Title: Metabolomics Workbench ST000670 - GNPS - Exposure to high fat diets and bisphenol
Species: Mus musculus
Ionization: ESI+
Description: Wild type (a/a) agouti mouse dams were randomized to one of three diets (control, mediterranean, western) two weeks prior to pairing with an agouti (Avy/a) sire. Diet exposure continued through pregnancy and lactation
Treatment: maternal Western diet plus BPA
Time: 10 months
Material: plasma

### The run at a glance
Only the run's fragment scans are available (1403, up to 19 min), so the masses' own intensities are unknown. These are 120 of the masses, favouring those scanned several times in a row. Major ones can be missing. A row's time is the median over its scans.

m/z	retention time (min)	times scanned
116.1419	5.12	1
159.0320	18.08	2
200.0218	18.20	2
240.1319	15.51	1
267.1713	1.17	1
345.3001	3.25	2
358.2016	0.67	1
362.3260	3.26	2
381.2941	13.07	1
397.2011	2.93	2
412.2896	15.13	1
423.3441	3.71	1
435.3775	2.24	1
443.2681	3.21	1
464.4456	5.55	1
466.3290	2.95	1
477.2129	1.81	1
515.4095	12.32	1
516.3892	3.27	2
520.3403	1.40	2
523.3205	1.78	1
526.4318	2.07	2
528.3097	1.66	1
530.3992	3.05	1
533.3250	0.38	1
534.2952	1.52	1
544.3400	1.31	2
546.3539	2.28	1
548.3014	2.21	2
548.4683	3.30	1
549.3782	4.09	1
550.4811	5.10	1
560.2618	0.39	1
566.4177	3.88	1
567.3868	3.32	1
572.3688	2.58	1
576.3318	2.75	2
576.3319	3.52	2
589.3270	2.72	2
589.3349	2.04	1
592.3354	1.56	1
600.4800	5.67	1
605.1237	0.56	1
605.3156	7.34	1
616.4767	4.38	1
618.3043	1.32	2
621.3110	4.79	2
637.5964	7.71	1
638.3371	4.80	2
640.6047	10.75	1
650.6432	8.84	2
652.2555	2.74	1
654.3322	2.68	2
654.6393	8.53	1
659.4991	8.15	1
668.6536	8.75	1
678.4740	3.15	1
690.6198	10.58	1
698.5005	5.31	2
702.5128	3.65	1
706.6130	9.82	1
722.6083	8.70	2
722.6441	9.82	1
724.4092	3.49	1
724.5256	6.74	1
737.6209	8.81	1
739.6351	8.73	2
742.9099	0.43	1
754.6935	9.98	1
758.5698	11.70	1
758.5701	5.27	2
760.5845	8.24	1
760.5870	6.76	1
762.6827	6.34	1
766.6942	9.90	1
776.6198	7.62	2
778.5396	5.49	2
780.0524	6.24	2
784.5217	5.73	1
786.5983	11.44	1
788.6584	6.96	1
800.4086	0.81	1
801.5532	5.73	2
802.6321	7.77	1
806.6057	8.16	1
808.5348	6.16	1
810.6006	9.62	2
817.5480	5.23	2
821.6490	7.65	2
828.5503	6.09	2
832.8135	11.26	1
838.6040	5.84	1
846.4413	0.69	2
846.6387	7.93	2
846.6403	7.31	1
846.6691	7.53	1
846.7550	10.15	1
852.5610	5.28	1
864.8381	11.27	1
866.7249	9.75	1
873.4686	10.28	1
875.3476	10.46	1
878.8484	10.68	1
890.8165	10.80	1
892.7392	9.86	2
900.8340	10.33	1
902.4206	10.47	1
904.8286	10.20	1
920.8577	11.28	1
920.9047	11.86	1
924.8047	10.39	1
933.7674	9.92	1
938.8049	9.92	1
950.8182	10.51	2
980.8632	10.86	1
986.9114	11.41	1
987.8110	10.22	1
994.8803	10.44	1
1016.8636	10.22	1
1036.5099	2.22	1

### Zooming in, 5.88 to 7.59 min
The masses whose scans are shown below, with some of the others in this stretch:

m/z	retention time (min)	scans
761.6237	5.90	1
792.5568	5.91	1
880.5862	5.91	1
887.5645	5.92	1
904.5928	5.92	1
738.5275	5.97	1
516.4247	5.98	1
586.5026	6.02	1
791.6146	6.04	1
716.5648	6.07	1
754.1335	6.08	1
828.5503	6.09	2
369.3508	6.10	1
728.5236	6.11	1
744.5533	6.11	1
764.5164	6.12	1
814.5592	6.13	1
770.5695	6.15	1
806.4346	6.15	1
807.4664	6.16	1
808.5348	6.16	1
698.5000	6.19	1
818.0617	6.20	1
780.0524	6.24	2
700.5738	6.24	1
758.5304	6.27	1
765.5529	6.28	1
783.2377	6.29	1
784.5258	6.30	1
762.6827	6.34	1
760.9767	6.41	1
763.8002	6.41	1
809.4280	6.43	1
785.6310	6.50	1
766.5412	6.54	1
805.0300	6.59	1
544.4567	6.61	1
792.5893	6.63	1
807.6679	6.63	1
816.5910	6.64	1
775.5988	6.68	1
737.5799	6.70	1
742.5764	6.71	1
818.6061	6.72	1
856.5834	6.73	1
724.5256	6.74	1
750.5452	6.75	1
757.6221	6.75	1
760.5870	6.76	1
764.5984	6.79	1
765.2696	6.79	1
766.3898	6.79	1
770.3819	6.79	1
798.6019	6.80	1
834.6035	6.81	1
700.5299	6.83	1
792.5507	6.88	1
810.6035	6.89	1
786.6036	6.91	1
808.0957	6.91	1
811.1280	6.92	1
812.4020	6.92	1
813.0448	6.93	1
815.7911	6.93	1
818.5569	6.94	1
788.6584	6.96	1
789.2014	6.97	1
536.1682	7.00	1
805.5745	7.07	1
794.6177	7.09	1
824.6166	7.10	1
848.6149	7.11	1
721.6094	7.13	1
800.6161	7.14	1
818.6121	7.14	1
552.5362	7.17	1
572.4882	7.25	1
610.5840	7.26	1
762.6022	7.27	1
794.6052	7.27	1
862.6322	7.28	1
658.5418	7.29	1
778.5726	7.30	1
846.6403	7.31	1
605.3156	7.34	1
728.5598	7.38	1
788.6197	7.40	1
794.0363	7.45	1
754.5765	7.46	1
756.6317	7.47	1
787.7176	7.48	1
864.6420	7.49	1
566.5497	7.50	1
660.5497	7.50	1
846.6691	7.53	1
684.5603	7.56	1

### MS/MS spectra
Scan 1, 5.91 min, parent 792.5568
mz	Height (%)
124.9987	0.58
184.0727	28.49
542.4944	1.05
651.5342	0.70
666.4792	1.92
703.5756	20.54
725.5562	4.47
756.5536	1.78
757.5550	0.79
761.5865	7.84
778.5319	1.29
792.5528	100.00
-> Tentative composition C45H79NO8P+.

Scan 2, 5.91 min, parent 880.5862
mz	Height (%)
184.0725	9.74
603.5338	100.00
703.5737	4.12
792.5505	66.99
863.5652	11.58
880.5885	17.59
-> Tentative composition C45H87NO13P+. This scan alone may not settle the call.
Peak formulas, by exact mass:
- 880.5885 C45H87NO13P+ precursor
- 863.5652 C45H84O13P+ loss of NH3
- 703.5737 C40H79O9+
- 603.5338 C39H71O4+
- 184.0725 C5H15NO4P+

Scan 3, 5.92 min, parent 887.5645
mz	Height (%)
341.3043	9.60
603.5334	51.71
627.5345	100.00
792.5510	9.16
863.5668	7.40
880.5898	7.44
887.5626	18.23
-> A weak lead: PI 38:4, C47H83O13P, [M+H]+.
Peak formulas, by exact mass:
- 887.5626 C47H84O13P+ precursor
- 627.5345 C41H71O4+
- 603.5334 C39H71O4+
- 341.3043 C21H41O3+

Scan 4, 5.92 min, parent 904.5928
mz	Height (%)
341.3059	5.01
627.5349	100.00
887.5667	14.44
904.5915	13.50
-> Comes out with scan 3, and together they fit one molecule, C47H83O13P, as [M+H]+ there and [M+NH4]+ here. The ion is then C47H87NO13P+.
Peak formulas, by exact mass:
- 904.5915 C47H87NO13P+ precursor
- 887.5667 C47H84O13P+ loss of NH3
- 627.5349 C41H71O4+
- 341.3059 C21H41O3+

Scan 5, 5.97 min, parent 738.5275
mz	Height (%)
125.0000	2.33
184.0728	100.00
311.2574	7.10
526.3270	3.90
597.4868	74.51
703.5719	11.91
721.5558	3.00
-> Candidate ion formulas, none certain: C38H77NO10P+, score 0.30.

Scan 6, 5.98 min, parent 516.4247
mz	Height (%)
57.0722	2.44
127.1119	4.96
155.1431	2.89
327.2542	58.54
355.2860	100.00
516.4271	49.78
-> Ion C29H58NO6+, likely [M+NH4]+ of C29H54O6; structure open. Likely class: Glycerolipids.
Peak formulas, by exact mass:
- 516.4271 C29H58NO6+ precursor
- 355.2860 C21H39O4+
- 327.2542 C19H35O4+
- 127.1119 C8H15O+

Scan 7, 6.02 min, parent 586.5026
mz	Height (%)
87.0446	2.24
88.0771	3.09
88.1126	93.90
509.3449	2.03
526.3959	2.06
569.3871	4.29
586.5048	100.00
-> Candidate ion formulas, none certain: C34H68NO6+, score 0.68. Small ions: 88.1126 C5H14N+.

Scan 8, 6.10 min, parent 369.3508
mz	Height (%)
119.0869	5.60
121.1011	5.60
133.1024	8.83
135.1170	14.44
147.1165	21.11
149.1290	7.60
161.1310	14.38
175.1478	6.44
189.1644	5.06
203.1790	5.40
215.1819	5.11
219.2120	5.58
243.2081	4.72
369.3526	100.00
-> Ion formula C27H45+; adduct and structure open.
Peak formulas, by exact mass:
- 369.3526 C27H45+ precursor
- 219.2120 C16H27+
- 203.1790 C15H23+
- 189.1644 C14H21+
- 175.1478 C13H19+
- 147.1165 C11H15+
- 135.1170 C10H15+
- 133.1024 C10H13+
- 121.1011 C9H13+

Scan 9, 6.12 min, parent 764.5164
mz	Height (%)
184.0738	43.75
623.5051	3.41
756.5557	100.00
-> Ion formula C43H75NO8P+; adduct and structure open. Some main peaks are unassigned, so the spectrum may be mixed.

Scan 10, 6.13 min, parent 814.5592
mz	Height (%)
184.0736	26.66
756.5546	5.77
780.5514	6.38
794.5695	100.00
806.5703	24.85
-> Tentative composition C44H81NO10P+. Some main peaks are unassigned, so the spectrum may be mixed.

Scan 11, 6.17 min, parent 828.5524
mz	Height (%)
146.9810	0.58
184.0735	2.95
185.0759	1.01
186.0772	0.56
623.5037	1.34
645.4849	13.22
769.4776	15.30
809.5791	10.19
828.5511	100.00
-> Ion C46H80NNaO8P+, likely [M+Na]+ of C46H80NO8P; structure open.
Peak formulas, by exact mass:
- 828.5511 C46H80NNaO8P+ precursor
- 769.4776 C43H71NaO8P+ loss of C3H9N

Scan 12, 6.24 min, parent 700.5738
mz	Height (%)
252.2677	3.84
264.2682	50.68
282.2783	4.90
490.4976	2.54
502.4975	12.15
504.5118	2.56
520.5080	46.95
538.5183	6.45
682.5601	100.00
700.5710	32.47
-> Fragments are those of a hexosylceramide. Mass fits HexCer 18:1;O2/16:0, C40H77NO8, as [M+H]+. Double-bond positions are not determined.
Peak formulas, by exact mass:
- 700.5710 C40H78NO8+ precursor
- 682.5601 C40H76NO7+ loss of H2O
- 538.5183 C34H68NO3+
- 520.5080 C34H66NO2+
- 502.4975 C34H64NO+
- 282.2783 C18H36NO+
- 264.2682 C18H34N+

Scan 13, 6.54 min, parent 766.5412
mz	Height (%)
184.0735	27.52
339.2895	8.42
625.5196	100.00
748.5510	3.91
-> Ion formula C43H77NO8P+; adduct and structure open.
Peak formulas, by exact mass:
- 625.5196 C41H69O4+
- 339.2895 C21H39O3+
- 184.0735 C5H15NO4P+

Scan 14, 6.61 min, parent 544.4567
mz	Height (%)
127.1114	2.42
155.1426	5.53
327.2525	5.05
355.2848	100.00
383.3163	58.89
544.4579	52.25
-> Ion C31H62NO6+, likely [M+NH4]+ of C31H58O6; structure open. Likely class: Glycerolipids.
Peak formulas, by exact mass:
- 544.4579 C31H62NO6+ precursor
- 383.3163 C23H43O4+
- 355.2848 C21H39O4+
- 327.2525 C19H35O4+
- 155.1426 C10H19O+

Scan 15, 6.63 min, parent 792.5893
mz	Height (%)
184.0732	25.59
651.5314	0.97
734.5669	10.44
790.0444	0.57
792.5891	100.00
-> ether phosphatidylcholine; PC O-38:6; C46H82NO7P; [M+H]+. Sum composition; the individual chains are not resolved.
Peak formulas, by exact mass:
- 792.5891 C46H83NO7P+ precursor
- 734.5669 C44H79O6P+•
- 184.0732 C5H15NO4P+

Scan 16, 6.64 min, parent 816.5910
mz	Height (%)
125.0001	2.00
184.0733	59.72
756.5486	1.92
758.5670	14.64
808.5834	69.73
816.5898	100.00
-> [M+H]+ of PC O-40:8, C48H82NO7P (rule-based lipid annotation).
Peak formulas, by exact mass:
- 816.5898 C48H83NO7P+ precursor
- 758.5670 C46H79O6P+•
- 184.0733 C5H15NO4P+

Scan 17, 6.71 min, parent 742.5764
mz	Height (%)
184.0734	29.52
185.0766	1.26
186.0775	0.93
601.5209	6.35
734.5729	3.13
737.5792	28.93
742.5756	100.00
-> ether phosphatidylcholine; PC O-34:3; C42H80NO7P; [M+H]+.
Peak formulas, by exact mass:
- 742.5756 C42H81NO7P+ precursor
- 601.5209 C39H69O4+
- 184.0734 C5H15NO4P+

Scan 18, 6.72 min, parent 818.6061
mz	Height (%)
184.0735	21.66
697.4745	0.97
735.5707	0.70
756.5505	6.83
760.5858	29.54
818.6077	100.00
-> ether phosphatidylcholine; PC O-40:7; C48H84NO7P; [M+H]+.
Peak formulas, by exact mass:
- 818.6077 C48H85NO7P+ precursor
- 756.5505 C46H77O6P+•
- 184.0735 C5H15NO4P+

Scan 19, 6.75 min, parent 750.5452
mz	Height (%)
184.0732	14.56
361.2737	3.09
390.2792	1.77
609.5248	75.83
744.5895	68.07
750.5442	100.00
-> Ion formula C43H77NO7P+; adduct and structure open.
Peak formulas, by exact mass:
- 750.5442 C43H77NO7P+ precursor
- 609.5248 C41H69O3+
- 361.2737 C23H37O3+
- 184.0732 C5H15NO4P+

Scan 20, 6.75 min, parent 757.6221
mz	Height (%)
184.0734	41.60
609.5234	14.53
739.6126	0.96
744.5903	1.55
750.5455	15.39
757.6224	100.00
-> Level 3: SM 38:2;O2 | C43H85N2O6P | [M+H]+.
Peak formulas, by exact mass:
- 757.6224 C43H86N2O6P+ precursor
- 184.0734 C5H15NO4P+

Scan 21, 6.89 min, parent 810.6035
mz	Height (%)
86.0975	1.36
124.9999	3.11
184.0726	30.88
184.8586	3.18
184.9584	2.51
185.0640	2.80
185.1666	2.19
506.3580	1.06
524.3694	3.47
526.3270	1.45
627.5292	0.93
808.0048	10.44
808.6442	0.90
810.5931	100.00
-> Lipid: PC 38:4 (C46H84NO8P, [M+H]+).
Peak formulas, by exact mass:
- 810.5931 C46H85NO8P+ precursor
- 526.3270 C28H49NO6P+
- 524.3694 C26H55NO7P+
- 184.0726 C5H15NO4P+
- 124.9999 C2H6O4P+
- 86.0975 C5H12N+

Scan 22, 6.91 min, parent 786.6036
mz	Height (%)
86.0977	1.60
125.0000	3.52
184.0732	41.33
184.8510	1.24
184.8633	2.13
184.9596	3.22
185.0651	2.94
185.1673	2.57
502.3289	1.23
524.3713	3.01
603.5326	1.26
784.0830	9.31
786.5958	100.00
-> phosphatidylcholine; PC 36:2; C44H84NO8P; [M+H]+. Only the total of carbons and double bonds is known.
Peak formulas, by exact mass:
- 786.5958 C44H85NO8P+ precursor
- 524.3713 C26H55NO7P+
- 184.0732 C5H15NO4P+
- 125.0000 C2H6O4P+

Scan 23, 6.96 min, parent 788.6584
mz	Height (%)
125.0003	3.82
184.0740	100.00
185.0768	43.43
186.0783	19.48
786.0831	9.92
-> Lipid PC O-37:1 (C45H90NO7P, [M+H]+); chains and positions are not fixed.
Peak formulas, by exact mass:
- 184.0740 C5H15NO4P+

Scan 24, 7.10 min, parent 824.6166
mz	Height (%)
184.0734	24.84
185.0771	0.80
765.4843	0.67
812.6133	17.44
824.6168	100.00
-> Ion C47H87NO8P+, likely [M+H]+ of C47H86NO8P; structure open.
Peak formulas, by exact mass:
- 824.6168 C47H87NO8P+ precursor
- 184.0734 C5H15NO4P+

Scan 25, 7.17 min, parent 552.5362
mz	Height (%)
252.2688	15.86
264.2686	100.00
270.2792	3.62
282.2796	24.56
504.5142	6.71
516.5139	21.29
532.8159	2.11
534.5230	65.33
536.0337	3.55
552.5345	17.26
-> Fragments are those of a ceramide. Mass fits Cer 18:1;O2/17:0, C35H69NO3, as [M+H]+.
Peak formulas, by exact mass:
- 552.5345 C35H70NO3+ precursor
- 534.5230 C35H68NO2+ loss of H2O
- 516.5139 C35H66NO+ loss of 2 H2O
- 504.5142 C34H66NO+ loss of CH4O2
- 282.2796 C18H36NO+
- 264.2686 C18H34N+
- 252.2688 C17H34N+

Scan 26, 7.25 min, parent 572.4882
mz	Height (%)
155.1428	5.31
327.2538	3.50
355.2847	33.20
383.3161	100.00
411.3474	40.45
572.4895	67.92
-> Lipid: TG 30:0 (C33H62O6, [M+NH4]+).
Peak formulas, by exact mass:
- 572.4895 C33H66NO6+ precursor
- 411.3474 C25H47O4+
- 383.3161 C23H43O4+
- 355.2847 C21H39O4+
- 155.1428 C10H19O+

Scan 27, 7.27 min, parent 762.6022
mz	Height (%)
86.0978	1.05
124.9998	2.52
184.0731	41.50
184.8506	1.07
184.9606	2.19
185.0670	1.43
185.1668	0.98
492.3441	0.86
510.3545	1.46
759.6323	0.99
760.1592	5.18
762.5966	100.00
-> phosphatidylcholine; PC 34:0; C42H84NO8P; [M+H]+.
Peak formulas, by exact mass:
- 762.5966 C42H85NO8P+ precursor
- 184.0731 C5H15NO4P+
- 124.9998 C2H6O4P+

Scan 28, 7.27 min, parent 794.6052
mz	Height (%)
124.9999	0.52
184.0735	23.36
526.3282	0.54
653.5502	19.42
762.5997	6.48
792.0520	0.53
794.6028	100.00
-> Lipid: PC O-38:5 (C46H84NO7P, [M+H]+).
Peak formulas, by exact mass:
- 794.6028 C46H85NO7P+ precursor
- 184.0735 C5H15NO4P+

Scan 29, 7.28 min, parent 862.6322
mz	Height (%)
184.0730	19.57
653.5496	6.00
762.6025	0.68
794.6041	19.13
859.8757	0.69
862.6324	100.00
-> Fragments are those of a phosphatidylcholine. Mass fits PC 42:6, C50H88NO8P, as [M+H]+.
Peak formulas, by exact mass:
- 862.6324 C50H89NO8P+ precursor
- 794.6041 C46H85NO7P+ loss of C4H4O
- 184.0730 C5H15NO4P+

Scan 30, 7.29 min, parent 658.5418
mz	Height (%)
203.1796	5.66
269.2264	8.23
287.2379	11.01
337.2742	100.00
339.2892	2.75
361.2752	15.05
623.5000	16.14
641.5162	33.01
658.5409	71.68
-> Lipid: DG 18:2_20:4 (C41H68O5, [M+NH4]+).
Peak formulas, by exact mass:
- 658.5409 C41H72NO5+ precursor
- 641.5162 C41H69O5+ loss of NH3
- 623.5000 C41H67O4+ loss of H2O + NH3
- 361.2752 C23H37O3+
- 337.2742 C21H37O3+
- 287.2379 C20H31O+
- 269.2264 C20H29+
- 203.1796 C15H23+

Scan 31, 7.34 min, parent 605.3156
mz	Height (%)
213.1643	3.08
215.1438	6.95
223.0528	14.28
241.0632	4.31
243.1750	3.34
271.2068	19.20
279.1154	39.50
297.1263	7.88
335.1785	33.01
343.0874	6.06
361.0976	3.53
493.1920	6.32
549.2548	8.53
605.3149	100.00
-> [M+H]+ of C33H50O6P2. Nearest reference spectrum Bis (2,4-di-tert-butylphenyl) pentaerythritol diphosphite, CC(C)(C)c1ccc(OP2OCC3(CO2)COP(Oc2ccc(C(C)(C)C)cc2C(C)(C)C)OC3)c(C(C)(C)C)c1; the fit is partial, so an isomer is as likely.
Peak formulas, by exact mass:
- 605.3149 C33H51O6P2+ precursor
- 335.1785 C19H28O3P+
- 271.2068 C19H27O+
- 243.1750 C17H23O+
- 215.1438 C15H19O+
- 213.1643 C16H21+

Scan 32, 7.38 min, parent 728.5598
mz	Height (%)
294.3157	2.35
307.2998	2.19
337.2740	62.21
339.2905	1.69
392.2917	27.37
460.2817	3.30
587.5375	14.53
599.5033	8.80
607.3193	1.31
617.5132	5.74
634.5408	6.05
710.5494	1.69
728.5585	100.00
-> Ion formula C41H79NO7P+; adduct and structure open.
Peak formulas, by exact mass:
- 728.5585 C41H79NO7P+ precursor
- 599.5033 C39H67O4+
- 587.5375 C39H71O3+
- 460.2817 C23H43NO6P+
- 392.2917 C20H43NO4P+
- 337.2740 C21H37O3+

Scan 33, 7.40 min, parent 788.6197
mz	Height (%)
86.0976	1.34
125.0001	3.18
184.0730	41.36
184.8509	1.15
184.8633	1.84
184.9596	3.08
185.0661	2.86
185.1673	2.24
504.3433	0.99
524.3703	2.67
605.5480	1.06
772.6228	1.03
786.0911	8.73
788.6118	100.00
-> [M+H]+ of PC 36:1, C44H86NO8P (rule-based lipid annotation).
Peak formulas, by exact mass:
- 788.6118 C44H87NO8P+ precursor
- 524.3703 C26H55NO7P+
- 184.0730 C5H15NO4P+
- 125.0001 C2H6O4P+

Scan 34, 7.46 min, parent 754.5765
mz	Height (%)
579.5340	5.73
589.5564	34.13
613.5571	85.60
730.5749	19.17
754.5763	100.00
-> Ion formula C43H81NO7P+; adduct and structure open.
Peak formulas, by exact mass:
- 754.5763 C43H81NO7P+ precursor
- 613.5571 C41H73O3+
- 589.5564 C39H73O3+
- 579.5340 C37H71O4+

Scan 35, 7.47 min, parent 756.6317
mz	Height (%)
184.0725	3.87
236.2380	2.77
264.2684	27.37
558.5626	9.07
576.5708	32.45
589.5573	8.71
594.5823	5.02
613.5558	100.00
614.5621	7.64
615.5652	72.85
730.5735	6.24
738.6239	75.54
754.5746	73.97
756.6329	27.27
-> Lipid HexCer 38:1;O2 (C44H85NO8, [M+H]+); chains and positions are not fixed.
Peak formulas, by exact mass:
- 756.6329 C44H86NO8+ precursor
- 738.6239 C44H84NO7+ loss of H2O
- 613.5558 C41H73O3+
- 594.5823 C38H76NO3+
- 589.5573 C39H73O3+
- 576.5708 C38H74NO2+
- 558.5626 C38H72NO+
- 264.2684 C18H34N+

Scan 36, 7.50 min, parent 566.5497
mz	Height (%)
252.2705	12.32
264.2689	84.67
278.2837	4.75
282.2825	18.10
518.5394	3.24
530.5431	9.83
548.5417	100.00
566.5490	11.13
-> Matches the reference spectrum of Cer 18:1;O2/18:0: C36H71NO3, ion [M+H]+.
Peak formulas, by exact mass:
- 566.5490 C36H72NO3+ precursor
- 548.5417 C36H70NO2+ loss of H2O
- 264.2689 C18H34N+
- 252.2705 C17H34N+

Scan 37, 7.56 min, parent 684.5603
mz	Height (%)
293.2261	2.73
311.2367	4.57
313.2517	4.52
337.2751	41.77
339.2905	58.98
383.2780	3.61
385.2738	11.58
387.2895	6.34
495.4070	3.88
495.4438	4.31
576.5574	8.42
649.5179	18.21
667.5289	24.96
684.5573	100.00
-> diacylglycerol; DG 40:7; C43H70O5; [M+NH4]+.
Peak formulas, by exact mass:
- 684.5573 C43H74NO5+ precursor
- 667.5289 C43H71O5+ loss of NH3
- 649.5179 C43H69O4+ loss of H2O + NH3
- 495.4070 C30H55O5+
- 387.2895 C25H39O3+
- 385.2738 C25H37O3+
- 383.2780 C22H39O5+
- 339.2905 C21H39O3+
- 337.2751 C21H37O3+
- 313.2517 C22H33O+
- 311.2367 C22H31O+
- 293.2261 C22H29+

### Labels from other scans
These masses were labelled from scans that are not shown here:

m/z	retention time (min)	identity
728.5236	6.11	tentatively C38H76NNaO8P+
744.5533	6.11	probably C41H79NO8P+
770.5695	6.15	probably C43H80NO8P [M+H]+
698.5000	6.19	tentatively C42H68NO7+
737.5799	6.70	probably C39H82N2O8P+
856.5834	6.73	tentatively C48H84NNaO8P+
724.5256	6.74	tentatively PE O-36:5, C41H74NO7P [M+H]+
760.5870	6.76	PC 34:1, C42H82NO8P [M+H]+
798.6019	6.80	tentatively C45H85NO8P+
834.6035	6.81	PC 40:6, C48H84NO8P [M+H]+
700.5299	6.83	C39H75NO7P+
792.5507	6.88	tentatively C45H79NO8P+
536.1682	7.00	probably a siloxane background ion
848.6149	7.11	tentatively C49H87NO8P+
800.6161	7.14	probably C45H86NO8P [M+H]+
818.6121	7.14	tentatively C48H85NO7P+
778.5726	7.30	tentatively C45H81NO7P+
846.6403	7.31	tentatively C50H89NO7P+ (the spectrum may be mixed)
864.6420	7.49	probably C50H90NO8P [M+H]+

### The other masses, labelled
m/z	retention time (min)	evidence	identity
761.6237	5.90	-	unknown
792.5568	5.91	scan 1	tentatively C45H79NO8P+
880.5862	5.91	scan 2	tentatively C45H87NO13P+
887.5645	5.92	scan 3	tentatively PI 38:4, C47H83O13P [M+H]+
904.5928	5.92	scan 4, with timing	probably [M+NH4]+ of the molecule that gives 887.5645 (tentatively PI 38:4)
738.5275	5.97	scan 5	unknown
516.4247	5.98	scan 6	probably C29H54O6 [M+NH4]+
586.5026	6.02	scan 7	unknown
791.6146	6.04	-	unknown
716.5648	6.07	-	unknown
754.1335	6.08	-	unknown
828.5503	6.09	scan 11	probably C46H80NO8P [M+Na]+
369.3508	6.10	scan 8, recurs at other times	C27H45+ (perhaps background, or a peak's tail)
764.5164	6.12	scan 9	probably C43H75NO8P+ (the spectrum may be mixed)
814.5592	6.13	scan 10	tentatively C44H81NO10P+ (the spectrum may be mixed)
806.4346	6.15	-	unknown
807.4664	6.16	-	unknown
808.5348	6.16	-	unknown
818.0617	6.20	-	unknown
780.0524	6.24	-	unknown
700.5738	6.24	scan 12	HexCer 18:1;O2/16:0, C40H77NO8 [M+H]+
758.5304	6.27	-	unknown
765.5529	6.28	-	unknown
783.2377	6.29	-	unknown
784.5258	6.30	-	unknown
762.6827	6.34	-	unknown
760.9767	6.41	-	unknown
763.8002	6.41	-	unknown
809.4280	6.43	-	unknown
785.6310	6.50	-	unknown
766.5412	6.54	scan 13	C43H77NO8P+
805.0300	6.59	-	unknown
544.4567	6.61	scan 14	probably C31H58O6 [M+NH4]+
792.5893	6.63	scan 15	PC O-38:6, C46H82NO7P [M+H]+
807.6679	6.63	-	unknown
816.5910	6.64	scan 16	PC O-40:8, C48H82NO7P [M+H]+
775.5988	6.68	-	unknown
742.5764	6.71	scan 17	PC O-34:3, C42H80NO7P [M+H]+
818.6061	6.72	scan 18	PC O-40:7, C48H84NO7P [M+H]+
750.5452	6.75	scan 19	C43H77NO7P+
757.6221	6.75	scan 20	SM 38:2;O2, C43H85N2O6P [M+H]+
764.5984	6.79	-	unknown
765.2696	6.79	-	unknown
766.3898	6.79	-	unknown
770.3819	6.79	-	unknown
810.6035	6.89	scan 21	PC 38:4, C46H84NO8P [M+H]+
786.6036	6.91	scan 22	PC 36:2, C44H84NO8P [M+H]+
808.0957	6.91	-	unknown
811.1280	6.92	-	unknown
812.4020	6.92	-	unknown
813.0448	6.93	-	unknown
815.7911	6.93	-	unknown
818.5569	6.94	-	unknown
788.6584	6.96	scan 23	PC O-37:1, C45H90NO7P [M+H]+
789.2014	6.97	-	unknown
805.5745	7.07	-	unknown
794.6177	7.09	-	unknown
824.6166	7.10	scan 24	probably C47H86NO8P [M+H]+
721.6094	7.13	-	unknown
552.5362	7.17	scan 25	Cer 18:1;O2/17:0, C35H69NO3 [M+H]+
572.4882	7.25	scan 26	TG 30:0, C33H62O6 [M+NH4]+
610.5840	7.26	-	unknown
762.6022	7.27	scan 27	PC 34:0, C42H84NO8P [M+H]+
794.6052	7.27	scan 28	PC O-38:5, C46H84NO7P [M+H]+
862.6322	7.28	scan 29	PC 42:6, C50H88NO8P [M+H]+
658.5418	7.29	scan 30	DG 18:2_20:4, C41H68O5 [M+NH4]+
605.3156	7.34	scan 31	tentatively Bis (2,4-di-tert-butylphenyl) pentaerythritol diphosphite or an isomer, C33H50O6P2 [M+H]+, usually a lab contaminant
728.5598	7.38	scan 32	C41H79NO7P+
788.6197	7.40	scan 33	PC 36:1, C44H86NO8P [M+H]+
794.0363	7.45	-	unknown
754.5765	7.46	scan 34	C43H81NO7P+
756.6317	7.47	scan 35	HexCer 38:1;O2, C44H85NO8 [M+H]+
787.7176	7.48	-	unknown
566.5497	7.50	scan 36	putatively Cer 18:1;O2/18:0, C36H71NO3 [M+H]+
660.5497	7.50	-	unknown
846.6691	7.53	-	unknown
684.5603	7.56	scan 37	DG 40:7, C43H70O5 [M+NH4]+

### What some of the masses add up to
- At 5.92 min, 2 masses probably come from one molecule, tentatively PI 38:4 (C47H83O13P): 887.5645 [M+H]+ and 904.5928 [M+NH4]+.